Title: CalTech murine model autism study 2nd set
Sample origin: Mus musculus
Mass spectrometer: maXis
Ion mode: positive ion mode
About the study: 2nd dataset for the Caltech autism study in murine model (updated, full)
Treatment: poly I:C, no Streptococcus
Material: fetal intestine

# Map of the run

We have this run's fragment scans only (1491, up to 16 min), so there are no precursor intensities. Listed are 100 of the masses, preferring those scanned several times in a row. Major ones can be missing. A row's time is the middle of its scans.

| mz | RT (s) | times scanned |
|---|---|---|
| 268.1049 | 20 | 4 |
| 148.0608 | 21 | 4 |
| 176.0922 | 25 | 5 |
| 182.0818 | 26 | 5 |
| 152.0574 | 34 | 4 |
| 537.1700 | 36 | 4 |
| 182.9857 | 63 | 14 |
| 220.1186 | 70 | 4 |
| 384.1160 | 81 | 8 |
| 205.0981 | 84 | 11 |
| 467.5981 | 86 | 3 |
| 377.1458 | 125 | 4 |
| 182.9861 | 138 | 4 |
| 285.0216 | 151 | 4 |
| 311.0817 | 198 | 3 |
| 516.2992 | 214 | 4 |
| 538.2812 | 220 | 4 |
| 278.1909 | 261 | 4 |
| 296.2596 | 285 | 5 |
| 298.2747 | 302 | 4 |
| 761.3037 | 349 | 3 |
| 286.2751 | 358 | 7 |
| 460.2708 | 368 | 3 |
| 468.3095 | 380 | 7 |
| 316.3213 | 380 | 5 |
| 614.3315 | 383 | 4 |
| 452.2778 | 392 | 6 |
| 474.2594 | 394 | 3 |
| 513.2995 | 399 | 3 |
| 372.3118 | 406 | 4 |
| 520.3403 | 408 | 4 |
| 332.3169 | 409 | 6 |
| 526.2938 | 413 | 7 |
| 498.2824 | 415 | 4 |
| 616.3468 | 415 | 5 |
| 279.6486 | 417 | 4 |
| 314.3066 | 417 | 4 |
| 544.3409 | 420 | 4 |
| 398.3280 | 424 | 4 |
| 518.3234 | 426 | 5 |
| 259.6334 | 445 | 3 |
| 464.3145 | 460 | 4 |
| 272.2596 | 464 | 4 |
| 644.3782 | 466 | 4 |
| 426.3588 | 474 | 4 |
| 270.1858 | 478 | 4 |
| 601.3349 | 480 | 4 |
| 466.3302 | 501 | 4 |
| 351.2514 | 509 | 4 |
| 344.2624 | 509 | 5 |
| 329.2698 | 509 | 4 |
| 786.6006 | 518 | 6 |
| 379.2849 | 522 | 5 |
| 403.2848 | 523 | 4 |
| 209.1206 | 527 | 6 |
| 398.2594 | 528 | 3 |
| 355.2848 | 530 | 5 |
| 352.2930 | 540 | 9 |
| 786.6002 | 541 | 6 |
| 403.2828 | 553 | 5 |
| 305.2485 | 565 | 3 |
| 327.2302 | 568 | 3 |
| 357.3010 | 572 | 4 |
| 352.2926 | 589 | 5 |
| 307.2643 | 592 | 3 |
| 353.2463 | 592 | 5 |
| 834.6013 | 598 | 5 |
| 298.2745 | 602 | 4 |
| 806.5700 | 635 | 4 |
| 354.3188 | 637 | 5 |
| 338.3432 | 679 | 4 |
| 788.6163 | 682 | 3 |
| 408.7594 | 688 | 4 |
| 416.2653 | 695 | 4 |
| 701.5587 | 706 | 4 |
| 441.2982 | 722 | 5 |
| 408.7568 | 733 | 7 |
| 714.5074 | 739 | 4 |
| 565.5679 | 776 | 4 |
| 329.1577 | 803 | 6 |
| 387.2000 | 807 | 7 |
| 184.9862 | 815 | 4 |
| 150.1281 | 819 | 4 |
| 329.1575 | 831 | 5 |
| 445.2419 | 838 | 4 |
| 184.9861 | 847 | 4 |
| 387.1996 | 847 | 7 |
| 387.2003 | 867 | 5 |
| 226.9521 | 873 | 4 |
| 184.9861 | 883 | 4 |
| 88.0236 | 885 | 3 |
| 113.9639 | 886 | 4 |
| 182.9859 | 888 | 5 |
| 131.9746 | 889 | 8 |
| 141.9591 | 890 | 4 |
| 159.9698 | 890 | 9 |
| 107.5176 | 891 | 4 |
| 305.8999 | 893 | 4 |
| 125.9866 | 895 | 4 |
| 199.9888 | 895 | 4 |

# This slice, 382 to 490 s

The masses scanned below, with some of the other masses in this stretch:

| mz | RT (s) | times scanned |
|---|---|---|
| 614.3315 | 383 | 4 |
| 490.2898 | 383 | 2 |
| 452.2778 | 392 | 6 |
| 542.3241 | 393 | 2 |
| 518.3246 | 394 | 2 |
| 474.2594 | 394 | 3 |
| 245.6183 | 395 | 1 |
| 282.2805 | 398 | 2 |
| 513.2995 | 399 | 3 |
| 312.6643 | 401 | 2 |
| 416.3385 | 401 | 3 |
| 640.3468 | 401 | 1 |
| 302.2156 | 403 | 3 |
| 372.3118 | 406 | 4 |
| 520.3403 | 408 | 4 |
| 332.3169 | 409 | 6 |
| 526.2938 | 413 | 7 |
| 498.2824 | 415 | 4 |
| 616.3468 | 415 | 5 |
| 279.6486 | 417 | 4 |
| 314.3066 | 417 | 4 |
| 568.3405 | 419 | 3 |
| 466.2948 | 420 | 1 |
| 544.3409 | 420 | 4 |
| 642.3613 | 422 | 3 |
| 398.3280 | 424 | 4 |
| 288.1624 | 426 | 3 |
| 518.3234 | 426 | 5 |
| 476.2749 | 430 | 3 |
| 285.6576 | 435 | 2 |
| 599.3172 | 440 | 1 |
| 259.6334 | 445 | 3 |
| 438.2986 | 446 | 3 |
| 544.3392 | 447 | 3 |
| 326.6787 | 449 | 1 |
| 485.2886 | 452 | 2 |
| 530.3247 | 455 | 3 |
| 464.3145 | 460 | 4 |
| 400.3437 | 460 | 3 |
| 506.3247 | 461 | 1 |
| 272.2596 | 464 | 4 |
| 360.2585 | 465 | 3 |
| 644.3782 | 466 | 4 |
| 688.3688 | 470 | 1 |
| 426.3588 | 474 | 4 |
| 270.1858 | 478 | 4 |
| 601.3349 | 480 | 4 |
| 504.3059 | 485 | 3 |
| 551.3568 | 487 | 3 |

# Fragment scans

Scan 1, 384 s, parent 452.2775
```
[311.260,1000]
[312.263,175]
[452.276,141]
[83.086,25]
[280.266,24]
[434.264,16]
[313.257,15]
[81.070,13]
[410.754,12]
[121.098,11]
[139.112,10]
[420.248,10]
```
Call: LPE 16:1, C21H42NO7P, [M+H]+; lysophosphatidylethanolamine by its class-specific fragments. The chain is known only by its carbons and double bonds.
Peaks:
  311.260 C19H35O3+
  452.276 precursor

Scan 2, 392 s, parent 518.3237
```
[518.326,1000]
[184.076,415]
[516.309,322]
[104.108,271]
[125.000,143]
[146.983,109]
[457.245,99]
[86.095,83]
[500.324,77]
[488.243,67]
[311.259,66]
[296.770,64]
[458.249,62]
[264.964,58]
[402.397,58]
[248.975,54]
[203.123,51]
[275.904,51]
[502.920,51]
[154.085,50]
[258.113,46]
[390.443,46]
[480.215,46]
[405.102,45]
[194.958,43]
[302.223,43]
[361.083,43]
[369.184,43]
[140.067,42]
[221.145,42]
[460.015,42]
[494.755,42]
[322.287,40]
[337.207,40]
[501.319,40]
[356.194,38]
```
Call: A weak lead: LPC 18:3, C26H48NO7P, [M+H]+.

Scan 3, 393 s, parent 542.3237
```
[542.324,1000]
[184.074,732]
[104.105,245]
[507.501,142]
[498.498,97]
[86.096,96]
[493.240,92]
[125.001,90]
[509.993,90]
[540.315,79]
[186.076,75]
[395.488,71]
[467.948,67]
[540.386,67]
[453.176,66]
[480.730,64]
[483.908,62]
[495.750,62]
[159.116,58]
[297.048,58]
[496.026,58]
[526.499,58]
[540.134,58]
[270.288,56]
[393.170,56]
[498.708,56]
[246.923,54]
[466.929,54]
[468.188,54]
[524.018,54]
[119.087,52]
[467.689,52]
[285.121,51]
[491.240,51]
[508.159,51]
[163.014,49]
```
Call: A weak lead: LPC 20:5, C28H48NO7P, [M+H]+. Estimated probability 0.64.
Peaks:
  86.096 C5H12N+
  125.001 C2H6O4P+
  184.074 C5H15NO4P+
  542.324 precursor

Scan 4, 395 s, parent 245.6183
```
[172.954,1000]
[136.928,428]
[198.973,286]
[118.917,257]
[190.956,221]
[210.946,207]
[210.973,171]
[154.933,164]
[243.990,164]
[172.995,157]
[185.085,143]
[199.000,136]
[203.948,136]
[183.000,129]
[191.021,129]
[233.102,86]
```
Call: Reads as inorganic or metal-containing ion. Estimated probability 0.65.

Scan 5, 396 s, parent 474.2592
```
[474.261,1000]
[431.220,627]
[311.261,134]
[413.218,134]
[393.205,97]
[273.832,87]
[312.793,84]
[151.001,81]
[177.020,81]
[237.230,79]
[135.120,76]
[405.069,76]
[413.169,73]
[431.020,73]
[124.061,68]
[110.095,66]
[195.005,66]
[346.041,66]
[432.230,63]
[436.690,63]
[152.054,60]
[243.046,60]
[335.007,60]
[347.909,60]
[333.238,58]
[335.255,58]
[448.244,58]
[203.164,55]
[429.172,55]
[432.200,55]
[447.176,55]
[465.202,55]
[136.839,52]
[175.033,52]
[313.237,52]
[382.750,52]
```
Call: Appears at about the same time as scan 1, and the two masses fit one molecule, C21H42NO7P, as [M+H]+ there and [M+Na]+ here. That would make the ion C21H42NNaO7P+.

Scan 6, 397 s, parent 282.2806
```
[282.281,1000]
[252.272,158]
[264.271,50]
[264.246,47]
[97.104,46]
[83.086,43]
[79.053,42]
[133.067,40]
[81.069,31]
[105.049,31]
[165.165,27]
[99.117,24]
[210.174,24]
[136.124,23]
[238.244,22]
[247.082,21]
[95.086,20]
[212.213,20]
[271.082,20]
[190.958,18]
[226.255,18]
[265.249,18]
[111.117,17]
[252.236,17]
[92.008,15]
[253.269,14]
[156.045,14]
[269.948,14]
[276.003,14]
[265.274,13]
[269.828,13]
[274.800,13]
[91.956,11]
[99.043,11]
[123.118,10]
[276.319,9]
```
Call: Best ion formula, uncertain: C18H36NO+.

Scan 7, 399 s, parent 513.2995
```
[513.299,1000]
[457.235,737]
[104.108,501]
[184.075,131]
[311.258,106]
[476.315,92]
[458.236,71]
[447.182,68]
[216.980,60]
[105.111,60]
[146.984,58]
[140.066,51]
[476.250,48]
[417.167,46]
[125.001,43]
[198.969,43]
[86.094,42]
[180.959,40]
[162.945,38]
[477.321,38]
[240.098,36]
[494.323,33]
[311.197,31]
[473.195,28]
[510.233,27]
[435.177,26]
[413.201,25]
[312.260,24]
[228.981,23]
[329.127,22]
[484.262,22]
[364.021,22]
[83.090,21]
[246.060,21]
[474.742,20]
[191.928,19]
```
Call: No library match. No confident formula. Losses from the precursor: C4H8 to 457.235. By mass alone: 104.108 C5H14NO+. Possible markers: 104.108 (choline).

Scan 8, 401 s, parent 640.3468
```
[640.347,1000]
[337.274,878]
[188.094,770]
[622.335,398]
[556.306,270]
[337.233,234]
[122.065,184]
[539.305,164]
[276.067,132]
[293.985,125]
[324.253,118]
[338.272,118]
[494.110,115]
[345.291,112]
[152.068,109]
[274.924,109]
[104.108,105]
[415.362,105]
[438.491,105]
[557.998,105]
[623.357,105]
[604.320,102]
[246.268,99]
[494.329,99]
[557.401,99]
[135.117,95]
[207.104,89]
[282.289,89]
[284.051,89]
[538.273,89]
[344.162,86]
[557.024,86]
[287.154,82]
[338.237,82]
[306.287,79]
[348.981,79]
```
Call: Best ion formula, uncertain: C29H55NO12P+.

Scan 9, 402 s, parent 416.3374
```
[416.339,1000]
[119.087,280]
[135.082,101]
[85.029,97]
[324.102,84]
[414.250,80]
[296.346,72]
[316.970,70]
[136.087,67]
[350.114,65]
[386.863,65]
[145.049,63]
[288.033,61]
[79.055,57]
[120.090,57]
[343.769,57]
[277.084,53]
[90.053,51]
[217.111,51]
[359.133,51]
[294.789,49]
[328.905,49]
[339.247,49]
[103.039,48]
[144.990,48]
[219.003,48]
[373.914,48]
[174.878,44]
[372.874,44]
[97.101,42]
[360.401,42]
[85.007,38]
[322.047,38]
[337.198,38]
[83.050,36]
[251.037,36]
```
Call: Best ion formula, uncertain: C23H46NO5+. This spectrum alone may not be enough to confirm it.

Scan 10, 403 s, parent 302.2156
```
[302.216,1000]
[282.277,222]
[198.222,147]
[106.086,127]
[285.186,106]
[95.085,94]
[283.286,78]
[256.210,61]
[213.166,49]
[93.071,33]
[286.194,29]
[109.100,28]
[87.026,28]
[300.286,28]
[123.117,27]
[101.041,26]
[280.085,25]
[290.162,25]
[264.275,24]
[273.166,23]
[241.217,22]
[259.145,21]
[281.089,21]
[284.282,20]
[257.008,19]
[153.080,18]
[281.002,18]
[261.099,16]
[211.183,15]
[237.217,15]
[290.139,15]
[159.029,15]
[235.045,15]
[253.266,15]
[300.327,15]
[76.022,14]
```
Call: Best ion formula, uncertain: C16H32NO2S+.

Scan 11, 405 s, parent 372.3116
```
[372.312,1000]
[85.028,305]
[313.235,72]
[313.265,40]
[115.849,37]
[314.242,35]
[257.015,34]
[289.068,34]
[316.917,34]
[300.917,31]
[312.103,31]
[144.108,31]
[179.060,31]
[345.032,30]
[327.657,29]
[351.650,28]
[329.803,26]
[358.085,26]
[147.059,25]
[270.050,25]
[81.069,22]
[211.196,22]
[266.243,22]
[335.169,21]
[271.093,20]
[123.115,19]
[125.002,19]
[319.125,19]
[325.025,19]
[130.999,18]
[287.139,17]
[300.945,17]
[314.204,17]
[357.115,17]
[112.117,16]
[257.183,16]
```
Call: The ion is C21H42NO4+.

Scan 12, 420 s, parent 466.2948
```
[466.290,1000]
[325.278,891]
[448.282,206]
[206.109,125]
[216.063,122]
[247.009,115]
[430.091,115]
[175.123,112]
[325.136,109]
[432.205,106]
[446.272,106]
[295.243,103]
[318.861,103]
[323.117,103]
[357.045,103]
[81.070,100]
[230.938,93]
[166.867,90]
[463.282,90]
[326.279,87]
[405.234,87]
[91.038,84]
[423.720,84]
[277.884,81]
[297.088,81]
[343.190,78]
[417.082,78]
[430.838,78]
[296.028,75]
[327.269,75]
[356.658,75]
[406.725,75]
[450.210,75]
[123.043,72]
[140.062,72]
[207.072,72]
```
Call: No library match. No confident formula. Losses from the precursor: H2O to 448.282. By mass alone: 91.038 C3H7O3+, 81.070 C6H9+.

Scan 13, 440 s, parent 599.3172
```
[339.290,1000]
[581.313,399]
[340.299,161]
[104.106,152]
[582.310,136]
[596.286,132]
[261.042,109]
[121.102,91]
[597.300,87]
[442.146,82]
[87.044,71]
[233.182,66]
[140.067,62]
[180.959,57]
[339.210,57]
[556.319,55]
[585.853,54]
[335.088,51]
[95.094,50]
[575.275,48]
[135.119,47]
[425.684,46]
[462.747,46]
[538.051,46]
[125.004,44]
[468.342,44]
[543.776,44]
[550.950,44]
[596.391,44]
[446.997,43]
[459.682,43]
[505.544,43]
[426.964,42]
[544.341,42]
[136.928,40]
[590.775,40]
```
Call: Probably LPI 18:1, C27H51O12P, as [M+H]+. This scan alone may not settle the call. Estimated probability 0.70.
Peaks:
  87.044 C4H7O2+
  121.102 C9H13+
  339.290 C21H39O3+

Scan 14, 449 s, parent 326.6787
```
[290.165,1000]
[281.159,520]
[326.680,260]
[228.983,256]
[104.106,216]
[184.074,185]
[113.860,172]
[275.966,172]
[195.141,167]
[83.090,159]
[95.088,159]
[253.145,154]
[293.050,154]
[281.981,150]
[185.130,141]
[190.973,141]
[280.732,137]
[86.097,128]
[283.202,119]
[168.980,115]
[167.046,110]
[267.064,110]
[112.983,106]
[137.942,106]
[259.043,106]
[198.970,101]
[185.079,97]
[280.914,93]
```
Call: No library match. No confident formula. By mass alone: 104.106 C5H14NO+, 86.097 C5H12N+. Possible markers: 104.106 (choline).

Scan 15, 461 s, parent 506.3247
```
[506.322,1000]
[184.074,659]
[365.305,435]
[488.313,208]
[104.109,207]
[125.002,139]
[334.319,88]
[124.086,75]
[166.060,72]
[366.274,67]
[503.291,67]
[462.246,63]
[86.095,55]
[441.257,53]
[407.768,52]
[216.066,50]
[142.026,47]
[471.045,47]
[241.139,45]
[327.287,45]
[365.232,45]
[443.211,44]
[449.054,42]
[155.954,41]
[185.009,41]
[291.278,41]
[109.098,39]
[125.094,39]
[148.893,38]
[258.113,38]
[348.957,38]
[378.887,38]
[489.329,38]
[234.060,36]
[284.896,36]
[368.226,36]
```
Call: The ion is C25H49NO7P+. Estimated probability 0.99. Class: Glycerophospholipids.
Peaks:
  142.026 C2H9NO4P+
  184.074 C5H15NO4P+
  216.066 C12H10NO3+
  258.113 C15H16NO3+
  365.305 C23H41O3+
  488.313 C25H47NO6P+ loss of H2O
  506.322 precursor

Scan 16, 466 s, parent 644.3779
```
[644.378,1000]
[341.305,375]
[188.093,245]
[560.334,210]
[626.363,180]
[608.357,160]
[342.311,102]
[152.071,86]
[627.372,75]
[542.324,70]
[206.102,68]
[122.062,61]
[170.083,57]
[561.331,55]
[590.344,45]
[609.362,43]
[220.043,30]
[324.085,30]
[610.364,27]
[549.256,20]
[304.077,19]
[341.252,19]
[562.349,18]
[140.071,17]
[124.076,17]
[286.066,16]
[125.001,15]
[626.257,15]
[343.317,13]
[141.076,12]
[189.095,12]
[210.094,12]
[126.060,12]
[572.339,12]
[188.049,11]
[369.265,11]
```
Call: Likely formula C29H58NO12P ([M+H]+, ion C29H59NO12P+). Estimated probability 0.92. Class: Glycerophospholipids.
Peaks:
  124.076 C7H10NO+
  125.001 C2H6O4P+
  140.071 C7H10NO2+
  152.071 C8H10NO2+
  188.093 C8H14NO4+
  206.102 C8H16NO5+
  324.085 C11H19NO8P+
  341.305 C21H41O3+
  542.324 C28H49NO7P+
  560.334 C28H51NO8P+
  590.344 C29H53NO9P+ loss of 3 H2O
  608.357 C29H55NO10P+ loss of 2 H2O
  644.378 precursor
Chance of each structure for C29H58NO12P [M+H]+:
  CCCCCCCCCCCCCCCCCC(=O)OCC(O)COP(=O)(O)OCCNCC1(O)OCC(O)C(O)C1O (18%)
  CCCCCCCCCCCCCCCCCC(=O)OC(CO)COP(=O)(O)OCCNCC1(O)OCC(O)C(O)C1O (17%)
  none of these (65%)

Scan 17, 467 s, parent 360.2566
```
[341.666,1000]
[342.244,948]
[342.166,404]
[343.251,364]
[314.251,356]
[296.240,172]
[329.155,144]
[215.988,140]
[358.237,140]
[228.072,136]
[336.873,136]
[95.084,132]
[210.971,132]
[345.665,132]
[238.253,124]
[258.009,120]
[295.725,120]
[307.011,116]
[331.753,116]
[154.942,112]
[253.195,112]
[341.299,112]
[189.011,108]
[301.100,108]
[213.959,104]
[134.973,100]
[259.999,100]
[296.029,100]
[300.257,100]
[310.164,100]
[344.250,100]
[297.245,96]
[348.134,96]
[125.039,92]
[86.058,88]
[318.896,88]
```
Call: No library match. No confident formula. Losses from the precursor: CH2O2 to 314.251, CH2O2 + H2O to 296.240.

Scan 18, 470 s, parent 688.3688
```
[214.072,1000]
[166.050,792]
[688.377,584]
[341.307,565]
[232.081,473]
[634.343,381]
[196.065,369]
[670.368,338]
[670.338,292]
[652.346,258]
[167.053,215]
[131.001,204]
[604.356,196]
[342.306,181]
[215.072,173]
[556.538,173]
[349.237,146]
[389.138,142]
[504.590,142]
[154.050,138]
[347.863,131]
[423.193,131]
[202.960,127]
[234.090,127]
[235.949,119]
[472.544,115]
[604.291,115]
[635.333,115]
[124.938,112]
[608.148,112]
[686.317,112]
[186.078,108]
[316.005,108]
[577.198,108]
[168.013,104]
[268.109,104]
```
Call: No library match. No confident formula. Losses from the precursor: 2 H2O to 652.346. By mass alone: 154.050 C7H8NO3+.

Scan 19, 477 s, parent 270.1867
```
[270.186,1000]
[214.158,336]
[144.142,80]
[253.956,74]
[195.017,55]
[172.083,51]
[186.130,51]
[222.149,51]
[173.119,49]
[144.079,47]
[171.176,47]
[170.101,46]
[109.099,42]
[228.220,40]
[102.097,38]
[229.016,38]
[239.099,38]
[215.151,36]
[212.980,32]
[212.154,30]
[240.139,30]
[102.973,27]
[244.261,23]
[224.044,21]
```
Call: The ion is C18H24NO+. This scan alone may not settle the call.

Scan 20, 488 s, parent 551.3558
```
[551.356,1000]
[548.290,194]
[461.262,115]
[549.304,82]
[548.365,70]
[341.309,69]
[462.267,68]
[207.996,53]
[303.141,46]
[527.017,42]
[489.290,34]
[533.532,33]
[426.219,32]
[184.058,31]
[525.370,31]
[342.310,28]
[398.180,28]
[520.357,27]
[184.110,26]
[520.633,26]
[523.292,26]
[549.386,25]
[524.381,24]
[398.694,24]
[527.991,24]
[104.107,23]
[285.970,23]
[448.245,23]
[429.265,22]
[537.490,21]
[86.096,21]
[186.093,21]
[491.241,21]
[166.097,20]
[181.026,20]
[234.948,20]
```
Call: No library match. No confident formula. By mass alone: 166.097 C8H12N3O+, 104.107 C5H14NO+, 86.096 C5H12N+.

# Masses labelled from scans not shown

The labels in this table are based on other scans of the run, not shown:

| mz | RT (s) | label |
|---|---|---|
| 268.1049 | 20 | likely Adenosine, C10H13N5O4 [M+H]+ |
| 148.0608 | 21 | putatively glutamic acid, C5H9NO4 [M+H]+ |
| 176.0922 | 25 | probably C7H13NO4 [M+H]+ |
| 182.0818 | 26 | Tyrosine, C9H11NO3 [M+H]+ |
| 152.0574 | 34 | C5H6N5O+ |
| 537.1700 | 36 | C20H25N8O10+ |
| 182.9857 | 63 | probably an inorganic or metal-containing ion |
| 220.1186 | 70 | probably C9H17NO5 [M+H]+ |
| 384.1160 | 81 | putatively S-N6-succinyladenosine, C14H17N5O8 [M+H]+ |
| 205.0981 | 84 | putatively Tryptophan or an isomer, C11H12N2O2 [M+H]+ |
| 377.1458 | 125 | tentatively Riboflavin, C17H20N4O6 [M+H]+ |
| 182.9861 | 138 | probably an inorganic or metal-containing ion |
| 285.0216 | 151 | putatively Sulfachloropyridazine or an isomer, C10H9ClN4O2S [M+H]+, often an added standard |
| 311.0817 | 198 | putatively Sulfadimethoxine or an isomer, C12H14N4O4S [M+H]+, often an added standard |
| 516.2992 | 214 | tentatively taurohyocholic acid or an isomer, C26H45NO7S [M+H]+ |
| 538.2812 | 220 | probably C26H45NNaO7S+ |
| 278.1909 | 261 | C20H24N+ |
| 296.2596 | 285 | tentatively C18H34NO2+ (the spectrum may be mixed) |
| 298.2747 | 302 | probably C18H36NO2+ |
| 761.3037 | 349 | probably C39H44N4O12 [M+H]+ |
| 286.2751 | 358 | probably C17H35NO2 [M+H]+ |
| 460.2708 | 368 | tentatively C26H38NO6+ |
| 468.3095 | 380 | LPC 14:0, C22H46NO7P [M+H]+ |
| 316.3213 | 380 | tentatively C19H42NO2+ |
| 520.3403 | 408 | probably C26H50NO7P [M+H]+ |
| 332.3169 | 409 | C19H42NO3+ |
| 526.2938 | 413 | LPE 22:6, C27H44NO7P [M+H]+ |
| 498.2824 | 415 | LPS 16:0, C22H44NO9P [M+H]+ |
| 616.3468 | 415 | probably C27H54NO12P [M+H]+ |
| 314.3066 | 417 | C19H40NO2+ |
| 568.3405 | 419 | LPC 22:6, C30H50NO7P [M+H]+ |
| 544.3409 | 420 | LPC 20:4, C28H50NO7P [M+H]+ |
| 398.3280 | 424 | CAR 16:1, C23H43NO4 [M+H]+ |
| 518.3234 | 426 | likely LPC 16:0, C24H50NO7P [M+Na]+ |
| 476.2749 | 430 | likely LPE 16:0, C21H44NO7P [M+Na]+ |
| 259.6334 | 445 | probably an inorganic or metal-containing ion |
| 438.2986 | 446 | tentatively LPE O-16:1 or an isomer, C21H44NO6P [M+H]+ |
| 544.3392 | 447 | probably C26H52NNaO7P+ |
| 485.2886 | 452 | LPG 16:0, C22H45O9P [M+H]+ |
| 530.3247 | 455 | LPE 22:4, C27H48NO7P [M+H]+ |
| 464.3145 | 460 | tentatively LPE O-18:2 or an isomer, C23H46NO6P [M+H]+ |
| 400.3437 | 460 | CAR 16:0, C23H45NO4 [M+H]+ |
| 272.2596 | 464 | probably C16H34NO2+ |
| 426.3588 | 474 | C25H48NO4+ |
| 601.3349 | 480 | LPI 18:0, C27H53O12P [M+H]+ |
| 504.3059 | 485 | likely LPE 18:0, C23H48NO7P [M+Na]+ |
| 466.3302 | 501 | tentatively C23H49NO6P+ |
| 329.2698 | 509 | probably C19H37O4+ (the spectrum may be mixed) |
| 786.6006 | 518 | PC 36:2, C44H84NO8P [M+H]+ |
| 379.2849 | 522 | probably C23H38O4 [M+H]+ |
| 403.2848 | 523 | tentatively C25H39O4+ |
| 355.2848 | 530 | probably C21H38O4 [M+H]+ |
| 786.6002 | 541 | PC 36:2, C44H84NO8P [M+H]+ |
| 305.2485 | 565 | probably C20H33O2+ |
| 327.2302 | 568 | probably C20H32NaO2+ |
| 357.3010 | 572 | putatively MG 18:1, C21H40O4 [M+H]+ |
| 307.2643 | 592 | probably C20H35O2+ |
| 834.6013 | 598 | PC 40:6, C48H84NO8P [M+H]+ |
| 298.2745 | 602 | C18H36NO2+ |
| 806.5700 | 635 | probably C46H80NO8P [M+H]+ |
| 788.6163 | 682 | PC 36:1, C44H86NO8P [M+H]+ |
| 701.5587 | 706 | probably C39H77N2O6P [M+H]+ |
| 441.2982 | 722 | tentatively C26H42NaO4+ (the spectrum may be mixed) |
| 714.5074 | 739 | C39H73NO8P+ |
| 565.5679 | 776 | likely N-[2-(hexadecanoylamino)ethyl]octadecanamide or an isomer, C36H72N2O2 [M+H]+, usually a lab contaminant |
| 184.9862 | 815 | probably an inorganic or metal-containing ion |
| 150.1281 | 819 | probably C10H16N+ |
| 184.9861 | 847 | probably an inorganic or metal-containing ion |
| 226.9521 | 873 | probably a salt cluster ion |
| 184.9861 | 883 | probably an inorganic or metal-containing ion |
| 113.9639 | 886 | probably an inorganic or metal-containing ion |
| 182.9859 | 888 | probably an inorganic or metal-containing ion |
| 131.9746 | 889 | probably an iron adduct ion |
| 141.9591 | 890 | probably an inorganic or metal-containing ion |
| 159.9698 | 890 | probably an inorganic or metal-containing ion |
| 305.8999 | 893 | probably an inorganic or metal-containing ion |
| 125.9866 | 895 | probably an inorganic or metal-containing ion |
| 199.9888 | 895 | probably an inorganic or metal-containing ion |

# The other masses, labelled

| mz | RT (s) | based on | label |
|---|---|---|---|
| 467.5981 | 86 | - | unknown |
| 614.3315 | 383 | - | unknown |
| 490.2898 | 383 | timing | probably [M+Na]+ of the molecule that gives 468.3095 (LPC 14:0) |
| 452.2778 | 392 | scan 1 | LPE 16:1, C21H42NO7P [M+H]+ |
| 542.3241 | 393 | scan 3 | tentatively LPC 20:5, C28H48NO7P [M+H]+ |
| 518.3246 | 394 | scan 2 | tentatively LPC 18:3, C26H48NO7P [M+H]+ |
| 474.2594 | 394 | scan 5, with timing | probably [M+Na]+ of the molecule that gives 452.2778 (LPE 16:1) |
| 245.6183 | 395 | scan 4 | probably an inorganic or metal-containing ion |
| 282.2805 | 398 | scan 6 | tentatively C18H36NO+ |
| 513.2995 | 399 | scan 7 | unknown |
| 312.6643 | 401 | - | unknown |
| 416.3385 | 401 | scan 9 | tentatively C23H46NO5+ |
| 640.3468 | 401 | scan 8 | tentatively C29H55NO12P+ |
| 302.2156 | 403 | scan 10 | tentatively C16H32NO2S+ |
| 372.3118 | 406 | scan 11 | probably C21H42NO4+ |
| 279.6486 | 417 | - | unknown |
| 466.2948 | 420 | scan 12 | unknown |
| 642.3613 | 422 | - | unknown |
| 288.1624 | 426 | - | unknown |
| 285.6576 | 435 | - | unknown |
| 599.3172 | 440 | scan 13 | likely LPI 18:1, C27H51O12P [M+H]+ |
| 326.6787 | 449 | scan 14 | unknown |
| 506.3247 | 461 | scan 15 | C25H49NO7P+ |
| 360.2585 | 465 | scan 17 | unknown |
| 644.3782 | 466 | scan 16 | probably C29H58NO12P [M+H]+ |
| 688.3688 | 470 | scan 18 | unknown |
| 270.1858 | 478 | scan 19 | probably C18H24NO+ |
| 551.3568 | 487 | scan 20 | unknown |
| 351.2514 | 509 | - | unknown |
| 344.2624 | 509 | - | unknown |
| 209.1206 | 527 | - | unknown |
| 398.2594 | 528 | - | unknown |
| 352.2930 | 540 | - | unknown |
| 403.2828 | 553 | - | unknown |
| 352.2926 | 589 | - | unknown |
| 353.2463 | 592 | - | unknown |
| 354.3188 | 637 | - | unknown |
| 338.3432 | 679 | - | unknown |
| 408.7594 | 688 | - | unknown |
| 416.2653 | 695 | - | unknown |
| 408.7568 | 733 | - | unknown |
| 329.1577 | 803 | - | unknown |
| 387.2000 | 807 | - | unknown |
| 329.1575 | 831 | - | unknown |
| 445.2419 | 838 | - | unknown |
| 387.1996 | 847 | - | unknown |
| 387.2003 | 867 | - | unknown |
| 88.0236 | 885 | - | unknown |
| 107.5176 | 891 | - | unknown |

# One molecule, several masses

- At 380 s, 2 masses probably come from one molecule, LPC 14:0 (C22H46NO7P): 468.3095 [M+H]+ and 490.2898 [M+Na]+.
- At 392 s, 2 masses probably come from one molecule, LPE 16:1 (C21H42NO7P): 452.2778 [M+H]+ and 474.2594 [M+Na]+.